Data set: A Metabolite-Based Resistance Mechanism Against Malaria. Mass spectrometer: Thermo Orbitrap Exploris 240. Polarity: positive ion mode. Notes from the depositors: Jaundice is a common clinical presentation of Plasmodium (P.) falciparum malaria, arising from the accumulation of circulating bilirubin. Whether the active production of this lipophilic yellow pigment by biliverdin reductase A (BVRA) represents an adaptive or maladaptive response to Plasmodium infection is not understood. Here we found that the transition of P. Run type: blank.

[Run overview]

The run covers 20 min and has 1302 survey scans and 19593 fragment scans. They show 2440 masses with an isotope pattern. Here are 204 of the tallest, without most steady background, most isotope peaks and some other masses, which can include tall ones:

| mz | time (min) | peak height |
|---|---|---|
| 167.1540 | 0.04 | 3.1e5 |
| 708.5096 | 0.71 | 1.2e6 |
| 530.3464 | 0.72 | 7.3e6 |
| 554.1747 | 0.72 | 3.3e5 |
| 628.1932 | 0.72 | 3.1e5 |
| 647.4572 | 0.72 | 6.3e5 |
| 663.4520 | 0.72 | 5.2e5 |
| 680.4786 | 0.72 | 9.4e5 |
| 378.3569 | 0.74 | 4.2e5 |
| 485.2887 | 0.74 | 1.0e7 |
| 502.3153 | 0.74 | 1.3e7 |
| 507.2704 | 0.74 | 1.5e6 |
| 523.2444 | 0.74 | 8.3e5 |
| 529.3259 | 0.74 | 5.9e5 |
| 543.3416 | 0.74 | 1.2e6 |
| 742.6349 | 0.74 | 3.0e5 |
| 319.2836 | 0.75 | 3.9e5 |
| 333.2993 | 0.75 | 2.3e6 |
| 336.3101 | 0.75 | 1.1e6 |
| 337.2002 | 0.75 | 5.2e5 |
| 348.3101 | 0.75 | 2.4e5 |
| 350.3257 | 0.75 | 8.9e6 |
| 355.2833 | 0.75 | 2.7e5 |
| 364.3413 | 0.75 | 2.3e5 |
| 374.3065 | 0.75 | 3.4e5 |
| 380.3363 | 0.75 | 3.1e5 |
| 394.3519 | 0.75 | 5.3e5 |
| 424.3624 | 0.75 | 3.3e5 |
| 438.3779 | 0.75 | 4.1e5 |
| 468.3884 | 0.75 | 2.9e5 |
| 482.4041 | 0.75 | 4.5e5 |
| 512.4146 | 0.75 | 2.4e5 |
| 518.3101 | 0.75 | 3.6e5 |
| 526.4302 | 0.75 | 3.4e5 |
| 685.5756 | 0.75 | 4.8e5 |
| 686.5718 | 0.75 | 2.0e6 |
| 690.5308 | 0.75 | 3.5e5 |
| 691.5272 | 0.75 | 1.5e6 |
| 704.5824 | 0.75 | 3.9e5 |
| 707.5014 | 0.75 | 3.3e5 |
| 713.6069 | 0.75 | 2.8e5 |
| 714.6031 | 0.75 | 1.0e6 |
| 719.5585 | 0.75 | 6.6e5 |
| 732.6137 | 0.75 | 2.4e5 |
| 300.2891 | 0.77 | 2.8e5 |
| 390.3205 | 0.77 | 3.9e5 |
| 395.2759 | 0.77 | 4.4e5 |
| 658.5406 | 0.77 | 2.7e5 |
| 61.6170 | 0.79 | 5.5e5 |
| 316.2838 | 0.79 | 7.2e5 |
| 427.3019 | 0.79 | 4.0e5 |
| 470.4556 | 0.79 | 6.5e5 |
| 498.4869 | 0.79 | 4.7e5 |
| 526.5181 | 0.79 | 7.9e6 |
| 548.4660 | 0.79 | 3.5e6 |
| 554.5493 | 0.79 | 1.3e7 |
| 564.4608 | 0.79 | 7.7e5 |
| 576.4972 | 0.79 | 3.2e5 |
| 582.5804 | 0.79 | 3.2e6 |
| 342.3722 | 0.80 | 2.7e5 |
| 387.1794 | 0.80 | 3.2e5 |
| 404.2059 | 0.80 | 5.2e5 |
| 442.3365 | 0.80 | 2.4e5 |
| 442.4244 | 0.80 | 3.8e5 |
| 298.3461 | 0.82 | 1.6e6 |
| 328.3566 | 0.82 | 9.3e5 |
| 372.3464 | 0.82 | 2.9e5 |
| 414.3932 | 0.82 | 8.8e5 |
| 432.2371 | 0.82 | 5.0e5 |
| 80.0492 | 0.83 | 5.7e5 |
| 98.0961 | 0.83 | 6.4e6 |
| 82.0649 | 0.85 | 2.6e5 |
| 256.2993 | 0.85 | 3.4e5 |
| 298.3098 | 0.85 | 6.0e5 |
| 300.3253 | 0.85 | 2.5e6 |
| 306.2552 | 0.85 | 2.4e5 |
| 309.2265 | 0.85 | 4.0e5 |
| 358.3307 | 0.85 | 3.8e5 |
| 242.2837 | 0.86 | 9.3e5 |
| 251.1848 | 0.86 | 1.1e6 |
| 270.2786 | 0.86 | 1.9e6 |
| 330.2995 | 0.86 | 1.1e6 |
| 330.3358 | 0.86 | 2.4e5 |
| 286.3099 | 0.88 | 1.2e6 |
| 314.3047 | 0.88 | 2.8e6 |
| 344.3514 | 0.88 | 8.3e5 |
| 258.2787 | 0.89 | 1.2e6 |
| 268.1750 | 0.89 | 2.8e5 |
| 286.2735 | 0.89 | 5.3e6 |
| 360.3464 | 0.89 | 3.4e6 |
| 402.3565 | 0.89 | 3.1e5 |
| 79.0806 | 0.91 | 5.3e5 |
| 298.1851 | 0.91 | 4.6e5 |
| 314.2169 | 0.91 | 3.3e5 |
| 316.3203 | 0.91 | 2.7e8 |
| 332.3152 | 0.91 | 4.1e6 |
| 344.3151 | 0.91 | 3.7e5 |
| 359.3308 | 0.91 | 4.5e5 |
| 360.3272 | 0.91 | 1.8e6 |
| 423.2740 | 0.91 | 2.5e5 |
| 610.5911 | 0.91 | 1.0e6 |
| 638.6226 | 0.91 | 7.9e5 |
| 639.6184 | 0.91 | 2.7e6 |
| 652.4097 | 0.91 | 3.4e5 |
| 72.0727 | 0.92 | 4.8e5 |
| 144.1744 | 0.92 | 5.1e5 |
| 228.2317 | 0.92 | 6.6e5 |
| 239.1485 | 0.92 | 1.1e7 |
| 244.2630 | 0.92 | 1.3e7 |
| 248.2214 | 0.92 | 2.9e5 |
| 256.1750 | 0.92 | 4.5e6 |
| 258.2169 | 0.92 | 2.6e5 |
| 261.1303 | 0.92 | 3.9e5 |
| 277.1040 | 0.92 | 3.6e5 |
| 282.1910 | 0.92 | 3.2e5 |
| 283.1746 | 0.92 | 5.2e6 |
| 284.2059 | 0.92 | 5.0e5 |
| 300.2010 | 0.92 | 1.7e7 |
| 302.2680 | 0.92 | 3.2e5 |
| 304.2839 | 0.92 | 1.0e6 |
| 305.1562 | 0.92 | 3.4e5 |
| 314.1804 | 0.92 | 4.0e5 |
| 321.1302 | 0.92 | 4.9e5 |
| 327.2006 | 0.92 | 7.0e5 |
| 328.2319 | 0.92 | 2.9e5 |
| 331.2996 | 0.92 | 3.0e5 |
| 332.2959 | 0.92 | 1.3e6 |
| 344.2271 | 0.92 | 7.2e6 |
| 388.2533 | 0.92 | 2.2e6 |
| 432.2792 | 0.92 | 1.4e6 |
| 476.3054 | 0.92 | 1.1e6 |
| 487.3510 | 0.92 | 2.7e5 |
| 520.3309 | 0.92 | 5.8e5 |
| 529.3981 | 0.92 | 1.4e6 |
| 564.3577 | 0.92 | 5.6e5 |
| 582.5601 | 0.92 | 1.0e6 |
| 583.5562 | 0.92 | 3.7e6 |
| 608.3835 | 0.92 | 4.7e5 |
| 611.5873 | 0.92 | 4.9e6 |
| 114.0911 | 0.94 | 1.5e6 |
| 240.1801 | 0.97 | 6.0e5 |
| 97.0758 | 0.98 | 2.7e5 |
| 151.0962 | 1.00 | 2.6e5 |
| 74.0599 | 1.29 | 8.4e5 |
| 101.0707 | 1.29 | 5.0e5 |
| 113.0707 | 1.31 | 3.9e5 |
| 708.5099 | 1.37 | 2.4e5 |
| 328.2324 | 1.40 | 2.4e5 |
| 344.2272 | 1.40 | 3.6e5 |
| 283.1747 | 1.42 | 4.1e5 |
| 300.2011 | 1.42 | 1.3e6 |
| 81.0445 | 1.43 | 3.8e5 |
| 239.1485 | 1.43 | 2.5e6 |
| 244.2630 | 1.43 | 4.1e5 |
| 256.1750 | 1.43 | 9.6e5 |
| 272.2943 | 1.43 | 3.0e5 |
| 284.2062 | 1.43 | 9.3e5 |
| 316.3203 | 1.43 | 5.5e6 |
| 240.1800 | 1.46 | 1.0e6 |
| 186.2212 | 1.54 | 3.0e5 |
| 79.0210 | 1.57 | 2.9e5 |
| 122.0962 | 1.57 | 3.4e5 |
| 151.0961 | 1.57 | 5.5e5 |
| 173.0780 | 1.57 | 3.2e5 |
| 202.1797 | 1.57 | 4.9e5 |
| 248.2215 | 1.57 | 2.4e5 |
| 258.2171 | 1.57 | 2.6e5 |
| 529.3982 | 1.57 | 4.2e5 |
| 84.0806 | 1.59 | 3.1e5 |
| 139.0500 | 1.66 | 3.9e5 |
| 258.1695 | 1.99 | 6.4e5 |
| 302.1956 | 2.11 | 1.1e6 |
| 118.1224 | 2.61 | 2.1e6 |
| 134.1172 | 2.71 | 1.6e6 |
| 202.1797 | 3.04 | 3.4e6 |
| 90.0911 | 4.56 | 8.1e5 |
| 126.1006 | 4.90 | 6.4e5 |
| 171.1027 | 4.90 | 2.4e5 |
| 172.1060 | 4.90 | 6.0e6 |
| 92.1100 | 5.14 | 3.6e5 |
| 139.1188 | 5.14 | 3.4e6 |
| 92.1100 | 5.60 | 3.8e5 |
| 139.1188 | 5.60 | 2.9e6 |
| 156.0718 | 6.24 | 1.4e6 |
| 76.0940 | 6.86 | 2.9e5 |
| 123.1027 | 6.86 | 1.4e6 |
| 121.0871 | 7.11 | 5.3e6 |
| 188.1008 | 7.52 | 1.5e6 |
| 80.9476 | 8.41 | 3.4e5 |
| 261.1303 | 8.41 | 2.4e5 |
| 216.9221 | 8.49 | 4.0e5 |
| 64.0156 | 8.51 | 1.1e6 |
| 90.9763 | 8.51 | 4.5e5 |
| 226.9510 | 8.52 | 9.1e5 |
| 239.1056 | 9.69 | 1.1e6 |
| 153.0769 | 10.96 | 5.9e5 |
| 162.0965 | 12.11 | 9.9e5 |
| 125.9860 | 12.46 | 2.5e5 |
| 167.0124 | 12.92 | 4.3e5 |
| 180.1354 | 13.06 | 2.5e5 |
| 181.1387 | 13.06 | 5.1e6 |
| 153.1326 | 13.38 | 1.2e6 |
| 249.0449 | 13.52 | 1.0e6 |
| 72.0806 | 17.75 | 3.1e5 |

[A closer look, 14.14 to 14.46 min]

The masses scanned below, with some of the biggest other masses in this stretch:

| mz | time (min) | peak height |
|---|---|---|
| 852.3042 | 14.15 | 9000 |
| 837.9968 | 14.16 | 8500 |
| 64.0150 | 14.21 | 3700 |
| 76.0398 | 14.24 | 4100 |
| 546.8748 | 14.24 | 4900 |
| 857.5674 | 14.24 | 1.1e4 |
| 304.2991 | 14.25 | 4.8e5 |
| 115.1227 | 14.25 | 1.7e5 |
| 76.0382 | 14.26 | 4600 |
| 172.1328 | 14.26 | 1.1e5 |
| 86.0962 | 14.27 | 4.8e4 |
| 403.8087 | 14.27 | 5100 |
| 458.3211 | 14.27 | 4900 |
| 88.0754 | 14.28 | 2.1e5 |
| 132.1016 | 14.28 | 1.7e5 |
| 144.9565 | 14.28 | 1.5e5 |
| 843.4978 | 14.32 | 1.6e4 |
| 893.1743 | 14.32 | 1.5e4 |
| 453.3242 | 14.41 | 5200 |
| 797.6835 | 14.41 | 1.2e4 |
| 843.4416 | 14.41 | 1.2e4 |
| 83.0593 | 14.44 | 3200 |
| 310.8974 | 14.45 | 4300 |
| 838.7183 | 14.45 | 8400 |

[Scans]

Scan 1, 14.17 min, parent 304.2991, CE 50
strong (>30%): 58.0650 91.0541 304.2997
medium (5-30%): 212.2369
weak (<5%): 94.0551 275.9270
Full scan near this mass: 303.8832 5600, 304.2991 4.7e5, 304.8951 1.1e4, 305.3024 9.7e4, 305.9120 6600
[M]+ of C21H38N: Benzododecinium, CCCCCCCCCCCC[N+](C)(C)Cc1ccccc1, or an isomer much like it. Estimated probability 0.97. Class: Benzene and substituted derivatives.
Assigned peaks: 58.0650 = C3H8N+; 91.0541 = C7H7+; 212.2369 = C14H30N+; 304.2997 = C21H38N+ precursor

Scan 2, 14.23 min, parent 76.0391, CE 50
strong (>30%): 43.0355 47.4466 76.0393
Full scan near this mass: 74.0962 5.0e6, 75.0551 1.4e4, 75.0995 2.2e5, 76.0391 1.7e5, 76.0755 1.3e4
Best ion formula, uncertain: C2H6NO2+. This scan alone may not settle the call.

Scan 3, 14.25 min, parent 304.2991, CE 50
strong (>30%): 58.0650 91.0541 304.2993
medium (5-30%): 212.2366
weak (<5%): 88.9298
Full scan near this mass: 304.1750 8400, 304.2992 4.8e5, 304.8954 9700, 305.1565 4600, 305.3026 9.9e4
[M]+ of C21H38N: Benzododecinium, CCCCCCCCCCCC[N+](C)(C)Cc1ccccc1, or an isomer much like it. Estimated probability 0.97. Class: Benzene and substituted derivatives.
Assigned peaks: 58.0650 = C3H8N+; 91.0541 = C7H7+; 212.2366 = C14H30N+; 304.2993 = C21H38N+ precursor

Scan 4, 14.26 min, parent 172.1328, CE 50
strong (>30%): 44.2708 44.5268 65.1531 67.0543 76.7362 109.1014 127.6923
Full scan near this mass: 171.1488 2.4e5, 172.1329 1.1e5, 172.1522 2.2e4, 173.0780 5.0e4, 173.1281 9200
The ion is C9H18NO2+. Some main peaks are unassigned, so the spectrum may be mixed.

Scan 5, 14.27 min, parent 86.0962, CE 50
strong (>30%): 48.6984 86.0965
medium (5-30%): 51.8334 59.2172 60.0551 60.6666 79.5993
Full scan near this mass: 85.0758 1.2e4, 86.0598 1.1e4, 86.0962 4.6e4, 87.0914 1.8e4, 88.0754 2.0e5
The ion is C5H12N+. This scan alone may not settle the call. Some main peaks are unassigned, so the spectrum may be mixed.

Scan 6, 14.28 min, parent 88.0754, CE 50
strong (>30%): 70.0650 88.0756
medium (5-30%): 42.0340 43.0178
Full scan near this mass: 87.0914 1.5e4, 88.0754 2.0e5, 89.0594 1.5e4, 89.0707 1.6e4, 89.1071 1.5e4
Likely formula C4H9NO ([M+H]+, ion C4H10NO+). Estimated probability 0.92.
Assigned peaks: 42.0340 = C2H4N+; 43.0178 = C2H3O+; 70.0650 = C4H8N+; 88.0756 = C4H10NO+ precursor
Chance of each structure for C4H9NO [M+H]+: Dimethylacetamide, CC(=O)N(C)C, p=0.19; N-ethylacetamide, CCNC(C)=O, p=0.06; 2-(1-Aziridinyl)ethanol, OCCN1CC1, p=0.04; other, p=0.71

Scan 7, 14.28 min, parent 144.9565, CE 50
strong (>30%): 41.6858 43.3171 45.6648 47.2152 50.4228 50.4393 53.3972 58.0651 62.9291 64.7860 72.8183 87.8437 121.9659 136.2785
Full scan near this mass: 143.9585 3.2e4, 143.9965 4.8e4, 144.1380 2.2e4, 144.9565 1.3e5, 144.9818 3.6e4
Likely inorganic or metal-containing ion. Estimated probability 0.80.

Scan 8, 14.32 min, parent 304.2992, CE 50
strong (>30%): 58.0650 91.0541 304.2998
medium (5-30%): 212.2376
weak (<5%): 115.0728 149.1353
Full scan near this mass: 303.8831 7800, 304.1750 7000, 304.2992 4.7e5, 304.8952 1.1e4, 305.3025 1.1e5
The ion is C21H38N+. Estimated probability 1.00. Class: Benzene and substituted derivatives.
Assigned peaks: 58.0650 = C3H8N+; 91.0541 = C7H7+; 212.2376 = C14H30N+; 304.2998 = C21H38N+ precursor

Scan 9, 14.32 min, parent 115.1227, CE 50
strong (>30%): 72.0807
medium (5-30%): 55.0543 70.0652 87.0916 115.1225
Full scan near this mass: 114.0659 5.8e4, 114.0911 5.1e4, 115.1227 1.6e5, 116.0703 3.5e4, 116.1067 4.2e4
Likely formula C6H14N2 ([M+H]+, ion C6H15N2+). Estimated probability 0.74.
Assigned peaks: 55.0543 = C4H7+; 70.0652 = C4H8N+; 72.0807 = C4H10N+; 87.0916 = C4H11N2+; 115.1225 = C6H15N2+ precursor
Chance of each structure for C6H14N2 [M+H]+: 2,4,5-trimethylimidazolidine, CC1NC(C)C(C)N1, p=0.05; 2-methyl-1,3-diazepane, CC1NCCCCN1, p=0.04; N'-ethenylbutane-1,4-diamine, C=CNCCCCN, p=0.04; 2-(aziridin-1-yl)-2-methylpropan-1-amine, CC(C)(CN)N1CC1, p=0.03; other, p=0.84

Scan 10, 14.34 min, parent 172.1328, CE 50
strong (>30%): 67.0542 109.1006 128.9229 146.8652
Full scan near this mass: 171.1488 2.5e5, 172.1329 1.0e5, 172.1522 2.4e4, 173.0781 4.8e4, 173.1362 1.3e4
The ion is C9H18NO2+. Estimated probability 0.97.
Assigned peaks: 67.0542 = C5H7+; 109.1006 = C8H13+

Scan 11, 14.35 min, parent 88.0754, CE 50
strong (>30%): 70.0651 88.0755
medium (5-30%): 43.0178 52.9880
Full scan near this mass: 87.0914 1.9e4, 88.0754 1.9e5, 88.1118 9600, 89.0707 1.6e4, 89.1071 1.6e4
Likely formula C4H9NO ([M+H]+, ion C4H10NO+). Estimated probability 0.76.
Assigned peaks: 43.0178 = C2H3O+; 70.0651 = C4H8N+; 88.0755 = C4H10NO+ precursor
Chance of each structure for C4H9NO [M+H]+: 2-(1-Aziridinyl)ethanol, OCCN1CC1, p=0.10; 3-aminobut-3-en-2-ol, C=C(N)C(C)O, p=0.04; (1-methylaziridin-2-yl)methanol, CN1CC1CO, p=0.03; other, p=0.83

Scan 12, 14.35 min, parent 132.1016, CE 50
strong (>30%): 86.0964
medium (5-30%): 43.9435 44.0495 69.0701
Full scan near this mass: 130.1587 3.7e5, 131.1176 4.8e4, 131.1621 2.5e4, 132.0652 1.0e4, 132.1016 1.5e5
Likely Leucine, CC(C)CC(N)C(=O)O or a close isomer (C6H13NO2, [M+H]+). Estimated probability 0.82. Class: Carboxylic acids and derivatives.
Assigned peaks: 44.0495 = C2H6N+; 69.0701 = C5H9+; 86.0964 = C5H12N+

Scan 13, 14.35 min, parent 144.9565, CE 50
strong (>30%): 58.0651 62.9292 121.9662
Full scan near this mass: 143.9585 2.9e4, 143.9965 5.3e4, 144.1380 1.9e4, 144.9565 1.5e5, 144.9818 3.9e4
Likely inorganic or metal-containing ion. Estimated probability 0.80.

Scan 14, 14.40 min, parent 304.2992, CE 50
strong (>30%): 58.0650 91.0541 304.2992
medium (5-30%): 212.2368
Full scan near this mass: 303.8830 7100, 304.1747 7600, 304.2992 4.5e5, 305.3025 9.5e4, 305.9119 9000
[M]+ of C21H38N: Benzododecinium, CCCCCCCCCCCC[N+](C)(C)Cc1ccccc1, or an isomer much like it. Estimated probability 0.97. Class: Benzene and substituted derivatives.
Assigned peaks: 58.0650 = C3H8N+; 91.0541 = C7H7+; 212.2368 = C14H30N+; 304.2992 = C21H38N+ precursor

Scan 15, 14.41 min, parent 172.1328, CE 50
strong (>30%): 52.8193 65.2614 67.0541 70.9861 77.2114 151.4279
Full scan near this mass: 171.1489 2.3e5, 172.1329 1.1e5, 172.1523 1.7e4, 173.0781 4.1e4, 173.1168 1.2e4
The ion is C9H18NO2+. This scan alone may not settle the call. Some main peaks are unassigned, so the spectrum may be mixed.

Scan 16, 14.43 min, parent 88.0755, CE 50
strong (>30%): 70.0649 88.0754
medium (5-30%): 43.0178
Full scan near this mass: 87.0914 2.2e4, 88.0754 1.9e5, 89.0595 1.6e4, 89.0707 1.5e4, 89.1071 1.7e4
Likely formula C4H9NO ([M+H]+, ion C4H10NO+). Estimated probability 0.88.
Assigned peaks: 43.0178 = C2H3O+; 70.0649 = C4H8N+; 88.0754 = C4H10NO+ precursor
Chance of each structure for C4H9NO [M+H]+: Dimethylacetamide, CC(=O)N(C)C, p=0.24; 3-aminobutan-2-one, CC(=O)C(C)N, p=0.07; pyrrolidin-3-ol, OC1CCNC1, p=0.04; 2-(1-Aziridinyl)ethanol, OCCN1CC1, p=0.03; other, p=0.62

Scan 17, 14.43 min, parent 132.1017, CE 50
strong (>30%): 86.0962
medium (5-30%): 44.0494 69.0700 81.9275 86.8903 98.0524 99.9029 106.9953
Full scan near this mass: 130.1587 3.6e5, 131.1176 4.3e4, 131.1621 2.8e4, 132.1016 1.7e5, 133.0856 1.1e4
Likely Leucine, CC(C)CC(N)C(=O)O or a close isomer (C6H13NO2, [M+H]+). Estimated probability 0.76. Class: Carboxylic acids and derivatives.
Assigned peaks: 44.0494 = C2H6N+; 69.0700 = C5H9+; 86.0962 = C5H12N+
Chance of each structure for C6H13NO2 [M+H]+: Leucine, CC(C)CC(N)C(=O)O, p=0.40; other, p=0.60

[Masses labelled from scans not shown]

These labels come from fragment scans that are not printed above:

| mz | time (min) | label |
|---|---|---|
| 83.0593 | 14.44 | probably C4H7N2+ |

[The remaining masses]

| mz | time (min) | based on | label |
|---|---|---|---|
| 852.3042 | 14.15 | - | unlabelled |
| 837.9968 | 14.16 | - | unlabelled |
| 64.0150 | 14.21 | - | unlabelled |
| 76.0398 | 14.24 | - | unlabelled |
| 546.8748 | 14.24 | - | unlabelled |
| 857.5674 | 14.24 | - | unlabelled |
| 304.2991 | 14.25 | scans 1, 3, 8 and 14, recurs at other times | Benzododecinium or an isomer, C21H38N [M]+, usually a lab contaminant (perhaps background, or a peak's tail) |
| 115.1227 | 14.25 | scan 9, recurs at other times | probably C6H14N2 [M+H]+ (perhaps background, or a peak's tail) |
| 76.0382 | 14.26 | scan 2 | tentatively C2H6NO2+ |
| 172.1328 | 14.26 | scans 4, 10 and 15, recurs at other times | probably C9H18NO2+ (the spectrum may be mixed) (perhaps background, or a peak's tail) |
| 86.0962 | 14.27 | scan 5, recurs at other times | probably C5H12N+ (the spectrum may be mixed) (perhaps background, or a peak's tail) |
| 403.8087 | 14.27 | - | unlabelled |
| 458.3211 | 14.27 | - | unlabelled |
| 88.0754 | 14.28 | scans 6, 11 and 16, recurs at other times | probably C4H9NO [M+H]+ (perhaps background, or a peak's tail) |
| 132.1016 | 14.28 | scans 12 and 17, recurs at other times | likely Leucine or an isomer, C6H13NO2 [M+H]+ (perhaps background, or a peak's tail) |
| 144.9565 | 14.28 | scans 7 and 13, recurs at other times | probably an inorganic or metal-containing ion (perhaps background, or a peak's tail) |
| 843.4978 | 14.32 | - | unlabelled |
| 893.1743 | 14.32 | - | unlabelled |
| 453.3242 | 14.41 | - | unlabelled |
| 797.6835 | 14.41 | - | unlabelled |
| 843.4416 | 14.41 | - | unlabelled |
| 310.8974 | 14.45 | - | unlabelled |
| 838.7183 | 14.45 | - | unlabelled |